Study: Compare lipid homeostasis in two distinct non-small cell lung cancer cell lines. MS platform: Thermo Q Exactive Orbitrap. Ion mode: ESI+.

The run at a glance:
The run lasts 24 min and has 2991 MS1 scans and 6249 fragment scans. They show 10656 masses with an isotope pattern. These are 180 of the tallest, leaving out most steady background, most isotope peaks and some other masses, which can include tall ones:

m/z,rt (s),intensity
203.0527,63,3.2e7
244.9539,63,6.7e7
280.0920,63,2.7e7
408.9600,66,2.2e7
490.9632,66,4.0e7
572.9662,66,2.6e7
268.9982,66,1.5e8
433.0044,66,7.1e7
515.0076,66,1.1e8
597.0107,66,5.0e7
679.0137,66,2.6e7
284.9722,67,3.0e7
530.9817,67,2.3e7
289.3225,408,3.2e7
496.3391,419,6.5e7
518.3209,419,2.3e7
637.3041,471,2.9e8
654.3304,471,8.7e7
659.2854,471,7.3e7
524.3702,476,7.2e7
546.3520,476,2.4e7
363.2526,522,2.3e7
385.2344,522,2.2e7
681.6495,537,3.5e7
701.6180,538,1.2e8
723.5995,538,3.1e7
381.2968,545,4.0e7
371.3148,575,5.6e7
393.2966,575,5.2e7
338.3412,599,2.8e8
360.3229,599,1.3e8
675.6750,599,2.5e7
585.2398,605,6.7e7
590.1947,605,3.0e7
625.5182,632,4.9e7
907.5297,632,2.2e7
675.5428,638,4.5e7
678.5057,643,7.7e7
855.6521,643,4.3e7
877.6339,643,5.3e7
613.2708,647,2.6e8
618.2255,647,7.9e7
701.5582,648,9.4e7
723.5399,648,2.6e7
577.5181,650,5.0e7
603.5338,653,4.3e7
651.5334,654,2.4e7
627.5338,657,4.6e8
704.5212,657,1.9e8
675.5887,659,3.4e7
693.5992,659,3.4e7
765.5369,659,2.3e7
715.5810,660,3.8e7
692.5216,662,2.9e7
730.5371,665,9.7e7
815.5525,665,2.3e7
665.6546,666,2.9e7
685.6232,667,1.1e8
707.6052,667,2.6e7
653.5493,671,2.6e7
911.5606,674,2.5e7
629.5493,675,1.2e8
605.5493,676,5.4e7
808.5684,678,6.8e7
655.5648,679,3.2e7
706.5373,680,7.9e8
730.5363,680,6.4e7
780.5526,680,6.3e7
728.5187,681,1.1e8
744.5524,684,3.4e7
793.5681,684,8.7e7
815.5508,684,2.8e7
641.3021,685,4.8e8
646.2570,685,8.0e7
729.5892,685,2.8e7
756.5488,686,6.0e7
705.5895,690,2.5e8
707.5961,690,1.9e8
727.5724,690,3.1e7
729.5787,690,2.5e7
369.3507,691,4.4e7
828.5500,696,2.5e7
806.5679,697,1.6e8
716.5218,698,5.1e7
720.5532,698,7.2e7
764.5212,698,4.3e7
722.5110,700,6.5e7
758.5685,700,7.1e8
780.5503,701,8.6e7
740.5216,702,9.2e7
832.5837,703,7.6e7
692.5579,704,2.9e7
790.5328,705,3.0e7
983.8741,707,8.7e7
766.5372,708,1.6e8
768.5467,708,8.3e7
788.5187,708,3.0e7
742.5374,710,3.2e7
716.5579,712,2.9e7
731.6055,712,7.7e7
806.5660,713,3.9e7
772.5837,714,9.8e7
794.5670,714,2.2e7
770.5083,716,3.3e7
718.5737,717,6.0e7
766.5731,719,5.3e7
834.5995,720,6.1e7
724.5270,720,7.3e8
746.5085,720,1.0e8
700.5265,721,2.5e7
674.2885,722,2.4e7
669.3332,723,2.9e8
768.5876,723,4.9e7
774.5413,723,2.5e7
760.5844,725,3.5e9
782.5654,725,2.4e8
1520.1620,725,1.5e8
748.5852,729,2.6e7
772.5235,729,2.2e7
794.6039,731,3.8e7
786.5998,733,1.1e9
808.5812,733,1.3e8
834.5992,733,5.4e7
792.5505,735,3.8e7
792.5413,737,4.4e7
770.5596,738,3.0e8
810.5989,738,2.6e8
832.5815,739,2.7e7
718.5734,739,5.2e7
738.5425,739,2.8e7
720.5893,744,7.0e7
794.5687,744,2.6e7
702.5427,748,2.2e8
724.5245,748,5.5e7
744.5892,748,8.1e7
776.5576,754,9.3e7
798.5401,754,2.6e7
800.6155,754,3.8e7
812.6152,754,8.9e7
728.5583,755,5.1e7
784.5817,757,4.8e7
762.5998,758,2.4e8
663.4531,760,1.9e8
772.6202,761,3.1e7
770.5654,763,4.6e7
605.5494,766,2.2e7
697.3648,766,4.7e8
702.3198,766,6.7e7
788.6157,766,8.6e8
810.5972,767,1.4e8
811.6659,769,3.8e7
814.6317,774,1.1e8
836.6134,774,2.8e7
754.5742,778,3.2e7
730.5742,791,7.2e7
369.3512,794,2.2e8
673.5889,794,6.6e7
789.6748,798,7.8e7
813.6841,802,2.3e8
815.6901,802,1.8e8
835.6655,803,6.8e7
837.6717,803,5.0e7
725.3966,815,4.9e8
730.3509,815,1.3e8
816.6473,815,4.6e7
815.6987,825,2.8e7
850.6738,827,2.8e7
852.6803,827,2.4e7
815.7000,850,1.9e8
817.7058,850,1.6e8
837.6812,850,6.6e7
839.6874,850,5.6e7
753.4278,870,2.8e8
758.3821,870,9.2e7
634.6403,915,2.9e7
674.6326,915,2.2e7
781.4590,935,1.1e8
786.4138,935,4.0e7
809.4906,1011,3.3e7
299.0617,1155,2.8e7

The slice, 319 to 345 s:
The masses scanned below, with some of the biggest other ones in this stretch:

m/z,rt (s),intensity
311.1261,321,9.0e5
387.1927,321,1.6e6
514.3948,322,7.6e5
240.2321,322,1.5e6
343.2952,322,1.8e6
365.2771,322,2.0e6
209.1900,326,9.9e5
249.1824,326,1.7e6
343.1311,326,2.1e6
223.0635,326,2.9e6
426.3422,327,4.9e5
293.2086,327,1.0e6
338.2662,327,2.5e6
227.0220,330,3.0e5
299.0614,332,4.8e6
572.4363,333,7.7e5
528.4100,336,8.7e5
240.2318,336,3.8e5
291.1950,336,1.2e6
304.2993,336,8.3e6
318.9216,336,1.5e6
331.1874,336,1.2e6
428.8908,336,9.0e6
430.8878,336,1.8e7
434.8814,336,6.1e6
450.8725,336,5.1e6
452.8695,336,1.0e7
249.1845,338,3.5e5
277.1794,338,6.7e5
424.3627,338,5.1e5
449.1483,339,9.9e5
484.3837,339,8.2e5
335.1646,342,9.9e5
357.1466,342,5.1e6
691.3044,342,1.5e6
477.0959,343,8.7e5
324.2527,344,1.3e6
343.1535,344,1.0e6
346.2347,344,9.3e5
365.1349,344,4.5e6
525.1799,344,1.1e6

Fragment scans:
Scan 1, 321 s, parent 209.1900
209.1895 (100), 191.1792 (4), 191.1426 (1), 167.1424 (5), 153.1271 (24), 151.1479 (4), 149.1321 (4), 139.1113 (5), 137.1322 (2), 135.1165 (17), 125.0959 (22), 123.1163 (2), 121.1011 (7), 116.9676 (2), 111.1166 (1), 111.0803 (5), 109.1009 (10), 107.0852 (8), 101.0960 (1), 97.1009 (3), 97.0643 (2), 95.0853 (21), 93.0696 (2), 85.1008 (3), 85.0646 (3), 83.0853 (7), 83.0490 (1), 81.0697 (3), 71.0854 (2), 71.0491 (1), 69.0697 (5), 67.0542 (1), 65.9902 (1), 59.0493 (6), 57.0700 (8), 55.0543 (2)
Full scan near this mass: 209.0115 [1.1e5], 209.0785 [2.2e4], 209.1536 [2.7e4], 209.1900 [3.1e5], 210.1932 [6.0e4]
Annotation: Ion formula C14H25O+; adduct and structure open.
Assigned peaks:
m/z 209.1895 C14H25O+ precursor
m/z 191.1792 C14H23+ (loss of H2O)
m/z 167.1424 C11H19O+ (loss of C3H6)
m/z 153.1271 C10H17O+ (loss of C4H8)
m/z 151.1479 C11H19+ (loss of C3H6O)
m/z 149.1321 C11H17+ (loss of C3H8O)
m/z 139.1113 C9H15O+ (loss of C5H10)
m/z 137.1322 C10H17+ (loss of C4H8O)
m/z 135.1165 C10H15+ (loss of C4H10O)
m/z 125.0959 C8H13O+ (loss of C6H12)
m/z 123.1163 C9H15+ (loss of C5H10O)
m/z 121.1011 C9H13+ (loss of C5H12O)
m/z 111.1166 C8H15+ (loss of C6H10O)
m/z 111.0803 C7H11O+ (loss of C7H14)
m/z 109.1009 C8H13+
m/z 107.0852 C8H11+
m/z 101.0960 C6H13O+
m/z 97.1009 C7H13+
m/z 97.0643 C6H9O+
m/z 95.0853 C7H11+
m/z 93.0696 C7H9+
m/z 85.1008 C6H13+
m/z 85.0646 C5H9O+
m/z 83.0853 C6H11+
m/z 83.0490 C5H7O+
m/z 81.0697 C6H9+
m/z 71.0854 C5H11+
m/z 71.0491 C4H7O+
m/z 69.0697 C5H9+
m/z 67.0542 C5H7+
m/z 59.0493 C3H7O+
m/z 57.0700 C4H9+
m/z 55.0543 C4H7+

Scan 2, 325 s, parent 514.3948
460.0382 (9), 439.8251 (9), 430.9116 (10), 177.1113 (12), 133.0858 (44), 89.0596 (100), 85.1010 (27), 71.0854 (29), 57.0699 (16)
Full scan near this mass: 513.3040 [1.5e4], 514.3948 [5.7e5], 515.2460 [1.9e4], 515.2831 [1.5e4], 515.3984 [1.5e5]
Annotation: C25H56NO9+; most likely C25H52O9 as [M+NH4]+. No structure assigned. Class: Organooxygen compounds.
Ranked candidates for C25H52O9 [M+NH4]+:
0.46 CCCCCCCCCOCCOCCOCCOCCOCCOCCOCCOCCO
0.03 CC(C)CCCCCCOCCOCCOCCOCCOCCOCCOCCOCCO (in silico)
0.51 other
Assigned peaks:
m/z 177.1113 C8H17O4+
m/z 133.0858 C6H13O3+
m/z 89.0596 C4H9O2+
m/z 85.1010 C6H13+
m/z 71.0854 C5H11+
m/z 57.0699 C4H9+

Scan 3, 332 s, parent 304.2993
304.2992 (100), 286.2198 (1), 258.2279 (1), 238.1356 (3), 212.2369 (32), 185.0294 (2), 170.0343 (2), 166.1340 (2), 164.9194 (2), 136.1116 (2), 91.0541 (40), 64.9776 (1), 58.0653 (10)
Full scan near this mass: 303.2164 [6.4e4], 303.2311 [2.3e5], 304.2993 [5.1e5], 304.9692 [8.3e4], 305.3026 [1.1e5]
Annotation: [M]+ of C21H38N: Benzododecinium, CCCCCCCCCCCC[N+](C)(C)Cc1ccccc1, or an isomer much like it. Class: Benzene and substituted derivatives.
Assigned peaks:
m/z 304.2992 C21H38N+ precursor
m/z 212.2369 C14H30N+ (loss of C7H8)
m/z 91.0541 C7H7+
m/z 58.0653 C3H8N+

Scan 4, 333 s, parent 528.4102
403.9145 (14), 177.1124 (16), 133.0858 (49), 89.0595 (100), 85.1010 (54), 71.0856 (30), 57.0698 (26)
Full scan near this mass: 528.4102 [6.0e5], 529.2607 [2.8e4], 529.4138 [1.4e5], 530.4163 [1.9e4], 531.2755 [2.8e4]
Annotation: Tentatively CCCCCCCCCCOCCOCCOCCOCCOCCOCCOCCOCCO or a related isomer (C26H54O9, [M+NH4]+). Class: Organooxygen compounds.
Assigned peaks:
m/z 177.1124 C8H17O4+
m/z 133.0858 C6H13O3+
m/z 89.0595 C4H9O2+
m/z 85.1010 C6H13+
m/z 71.0856 C5H11+
m/z 57.0698 C4H9+

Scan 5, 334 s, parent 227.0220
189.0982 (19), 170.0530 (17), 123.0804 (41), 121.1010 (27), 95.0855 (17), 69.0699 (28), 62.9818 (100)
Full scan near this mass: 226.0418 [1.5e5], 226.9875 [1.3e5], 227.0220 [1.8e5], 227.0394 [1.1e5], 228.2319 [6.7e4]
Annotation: By mass alone: 69.0699 C5H9+. The spectrum may be mixed.

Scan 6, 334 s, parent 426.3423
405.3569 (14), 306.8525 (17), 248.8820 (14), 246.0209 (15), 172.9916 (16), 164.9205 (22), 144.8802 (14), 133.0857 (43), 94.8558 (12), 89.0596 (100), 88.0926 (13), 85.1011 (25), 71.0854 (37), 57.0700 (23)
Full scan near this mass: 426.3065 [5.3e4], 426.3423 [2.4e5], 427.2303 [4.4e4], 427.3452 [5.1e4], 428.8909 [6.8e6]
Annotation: Best ion formula, uncertain: C21H48NO7+. This spectrum alone may not be enough to confirm it.
Ranked candidates for C21H44O7 [M+NH4]+:
0.09 CC(O)COC(C)COC(C)COC(C)COC(C)COC(C)COC(C)C (in silico)
0.06 CC(C)OC(C)COC(C)COC(C)COC(C)COC(C)COC(C)CO
0.85 other
Assigned peaks:
m/z 133.0857 C6H13O3+
m/z 89.0596 C4H9O2+
m/z 85.1011 C6H13+
m/z 71.0854 C5H11+
m/z 57.0700 C4H9+

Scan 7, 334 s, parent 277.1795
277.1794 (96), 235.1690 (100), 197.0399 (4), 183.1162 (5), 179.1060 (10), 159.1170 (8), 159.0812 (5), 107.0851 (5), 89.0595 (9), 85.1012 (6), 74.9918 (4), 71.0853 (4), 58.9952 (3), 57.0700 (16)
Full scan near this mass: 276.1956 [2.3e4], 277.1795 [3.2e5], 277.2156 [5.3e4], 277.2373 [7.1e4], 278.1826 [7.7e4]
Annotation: Ion formula C17H25O3+; adduct and structure open.
Assigned peaks:
m/z 277.1794 C17H25O3+ precursor
m/z 235.1690 C15H23O2+ (loss of C2H2O)
m/z 183.1162 C14H15+
m/z 179.1060 C11H15O2+ (loss of C6H10O)
m/z 159.1170 C12H15+
m/z 159.0812 C11H11O+
m/z 107.0851 C8H11+
m/z 85.1012 C6H13+
m/z 71.0853 C5H11+
m/z 57.0700 C4H9+

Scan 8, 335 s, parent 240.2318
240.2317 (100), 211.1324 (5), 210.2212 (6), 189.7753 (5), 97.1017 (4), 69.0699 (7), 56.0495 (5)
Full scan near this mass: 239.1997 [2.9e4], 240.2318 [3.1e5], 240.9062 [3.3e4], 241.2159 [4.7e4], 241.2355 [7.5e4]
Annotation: Best ion formula, uncertain: C15H30NO+.
Ranked candidates for C15H29NO [M+H]+:
0.22 3-((3R,5S)-3-butyloctahydroindolizin-5-yl)propan-1-ol, CCCCC1CCC2CCCC(CCCO)N12
0.10 Cyclopentadecanone Oxime, ON=C1CCCCCCCCCCCCCC1
0.04 CC(O)CCCCCC1CCC2CCC(C)N12
0.64 other
Assigned peaks:
m/z 240.2317 C15H30NO+ precursor
m/z 210.2212 C14H28N+ (loss of CH2O)
m/z 97.1017 C7H13+
m/z 69.0699 C5H9+
m/z 56.0495 C3H6N+

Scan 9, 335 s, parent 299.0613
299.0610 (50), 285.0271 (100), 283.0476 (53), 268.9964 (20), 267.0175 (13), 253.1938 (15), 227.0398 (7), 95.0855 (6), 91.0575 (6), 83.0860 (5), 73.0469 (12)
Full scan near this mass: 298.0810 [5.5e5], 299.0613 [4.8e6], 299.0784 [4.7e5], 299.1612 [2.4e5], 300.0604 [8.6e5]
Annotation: By mass alone: 95.0855 C7H11+, 83.0860 C6H11+.

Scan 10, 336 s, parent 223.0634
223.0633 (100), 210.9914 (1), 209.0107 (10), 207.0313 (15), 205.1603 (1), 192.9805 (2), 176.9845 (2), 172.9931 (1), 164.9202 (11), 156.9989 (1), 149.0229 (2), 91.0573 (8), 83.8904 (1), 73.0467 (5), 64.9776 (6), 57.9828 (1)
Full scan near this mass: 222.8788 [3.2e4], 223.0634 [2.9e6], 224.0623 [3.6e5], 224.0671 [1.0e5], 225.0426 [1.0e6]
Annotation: Reads as siloxane background ion.

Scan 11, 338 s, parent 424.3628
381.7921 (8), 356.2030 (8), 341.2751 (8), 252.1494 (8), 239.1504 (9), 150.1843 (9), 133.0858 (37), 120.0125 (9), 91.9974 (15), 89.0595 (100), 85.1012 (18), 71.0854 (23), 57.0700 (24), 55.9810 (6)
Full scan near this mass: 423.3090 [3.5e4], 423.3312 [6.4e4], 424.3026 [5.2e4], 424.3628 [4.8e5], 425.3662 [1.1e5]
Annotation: Likely Laureth-5, CCCCCCCCCCCCOCCOCCOCCOCCOCCO or a close isomer (C22H46O6, [M+NH4]+). Class: Organooxygen compounds.
Assigned peaks:
m/z 85.1012 C6H13+
m/z 71.0854 C5H11+
m/z 57.0700 C4H9+

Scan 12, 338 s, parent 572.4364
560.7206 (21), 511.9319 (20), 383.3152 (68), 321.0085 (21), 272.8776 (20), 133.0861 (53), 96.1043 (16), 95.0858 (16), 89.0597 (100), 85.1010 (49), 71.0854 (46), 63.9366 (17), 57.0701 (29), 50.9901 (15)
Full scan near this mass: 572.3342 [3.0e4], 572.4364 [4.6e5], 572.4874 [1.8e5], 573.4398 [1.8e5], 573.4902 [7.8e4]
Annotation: Tentatively CCCCCCCCCCOCCOCCOCCOCCOCCOCCOCCOCCOCCO or a related isomer (C28H58O10, [M+NH4]+).
Assigned peaks:
m/z 133.0861 C6H13O3+
m/z 95.0858 C7H11+
m/z 89.0597 C4H9O2+
m/z 85.1010 C6H13+
m/z 71.0854 C5H11+
m/z 57.0701 C4H9+

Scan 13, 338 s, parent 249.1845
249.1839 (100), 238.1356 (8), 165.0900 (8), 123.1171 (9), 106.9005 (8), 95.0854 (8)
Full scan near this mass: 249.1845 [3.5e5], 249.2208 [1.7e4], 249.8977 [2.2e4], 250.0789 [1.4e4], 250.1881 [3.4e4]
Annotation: Best ion formula, uncertain: C16H25O2+.
Assigned peaks:
m/z 249.1839 C16H25O2+ precursor
m/z 165.0900 C10H13O2+ (loss of C6H12)
m/z 123.1171 C9H15+
m/z 95.0854 C7H11+

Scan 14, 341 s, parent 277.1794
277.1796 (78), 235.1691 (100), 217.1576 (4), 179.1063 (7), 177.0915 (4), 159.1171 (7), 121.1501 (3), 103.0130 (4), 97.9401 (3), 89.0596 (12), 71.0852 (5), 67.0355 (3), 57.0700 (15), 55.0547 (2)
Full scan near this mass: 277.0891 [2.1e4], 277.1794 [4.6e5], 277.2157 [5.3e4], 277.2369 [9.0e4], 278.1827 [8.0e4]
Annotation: Ion formula C17H25O3+; adduct and structure open.
Assigned peaks:
m/z 277.1796 C17H25O3+ precursor
m/z 235.1691 C15H23O2+ (loss of C2H2O)
m/z 217.1576 C15H21O+ (loss of C2H4O2)
m/z 179.1063 C11H15O2+ (loss of C6H10O)
m/z 177.0915 C11H13O2+
m/z 159.1171 C12H15+
m/z 71.0852 C5H11+
m/z 57.0700 C4H9+

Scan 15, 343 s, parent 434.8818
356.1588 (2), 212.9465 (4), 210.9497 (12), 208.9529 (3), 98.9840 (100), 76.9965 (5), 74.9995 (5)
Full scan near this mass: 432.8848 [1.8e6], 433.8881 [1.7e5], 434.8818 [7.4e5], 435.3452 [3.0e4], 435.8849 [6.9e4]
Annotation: Reads as inorganic or metal-containing ion.

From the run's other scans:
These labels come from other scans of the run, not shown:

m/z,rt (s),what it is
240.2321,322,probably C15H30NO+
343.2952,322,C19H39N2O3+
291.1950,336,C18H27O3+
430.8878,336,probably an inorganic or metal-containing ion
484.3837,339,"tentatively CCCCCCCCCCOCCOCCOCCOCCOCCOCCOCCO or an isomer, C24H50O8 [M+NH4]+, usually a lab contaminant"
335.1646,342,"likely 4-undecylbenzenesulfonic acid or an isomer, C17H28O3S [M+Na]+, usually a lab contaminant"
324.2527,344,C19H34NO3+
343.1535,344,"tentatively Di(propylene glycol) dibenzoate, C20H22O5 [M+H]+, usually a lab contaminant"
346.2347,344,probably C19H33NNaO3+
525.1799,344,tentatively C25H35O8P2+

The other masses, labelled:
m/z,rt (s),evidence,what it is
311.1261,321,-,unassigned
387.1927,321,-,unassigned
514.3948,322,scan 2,probably C25H52O9 [M+NH4]+
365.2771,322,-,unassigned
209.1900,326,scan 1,C14H25O+
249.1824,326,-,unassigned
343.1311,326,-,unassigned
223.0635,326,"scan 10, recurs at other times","probably a siloxane background ion (perhaps background, or a peak's tail)"
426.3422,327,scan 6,tentatively C21H48NO7+
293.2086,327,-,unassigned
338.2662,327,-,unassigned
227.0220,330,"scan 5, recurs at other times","unassigned (perhaps background, or a peak's tail)"
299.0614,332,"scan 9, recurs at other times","unassigned (perhaps background, or a peak's tail)"
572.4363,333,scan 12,"tentatively CCCCCCCCCCOCCOCCOCCOCCOCCOCCOCCOCCOCCO or an isomer, C28H58O10 [M+NH4]+, usually a lab contaminant"
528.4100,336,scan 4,"tentatively CCCCCCCCCCOCCOCCOCCOCCOCCOCCOCCOCCO or an isomer, C26H54O9 [M+NH4]+, usually a lab contaminant"
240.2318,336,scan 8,tentatively C15H30NO+
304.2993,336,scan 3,"Benzododecinium or an isomer, C21H38N [M]+, usually a lab contaminant"
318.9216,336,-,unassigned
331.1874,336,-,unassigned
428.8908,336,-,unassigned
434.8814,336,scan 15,probably an inorganic or metal-containing ion
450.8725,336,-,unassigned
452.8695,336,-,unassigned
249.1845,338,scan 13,tentatively C16H25O2+
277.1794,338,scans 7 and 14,C17H25O3+
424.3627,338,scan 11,"likely Laureth-5 or an isomer, C22H46O6 [M+NH4]+, usually a lab contaminant"
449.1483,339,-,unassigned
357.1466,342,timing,"probably [M+2Na-H]+ of the molecule that gives 335.1646 (likely 4-undecylbenzenesulfonic acid or an isomer), usually a lab contaminant"
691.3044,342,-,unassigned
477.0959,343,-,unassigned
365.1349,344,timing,"probably [M+Na]+ of the molecule that gives 343.1535 (tentatively Di(propylene glycol) dibenzoate), usually a lab contaminant"

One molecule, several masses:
- At 342 s, 2 masses probably come from one molecule, likely 4-undecylbenzenesulfonic acid or an isomer (C17H28O3S), usually a lab contaminant: 335.1646 [M+Na]+ and 357.1466 [M+2Na-H]+.
- At 344 s, 2 masses probably come from one molecule, tentatively Di(propylene glycol) dibenzoate (C20H22O5), usually a lab contaminant: 343.1535 [M+H]+ and 365.1349 [M+Na]+.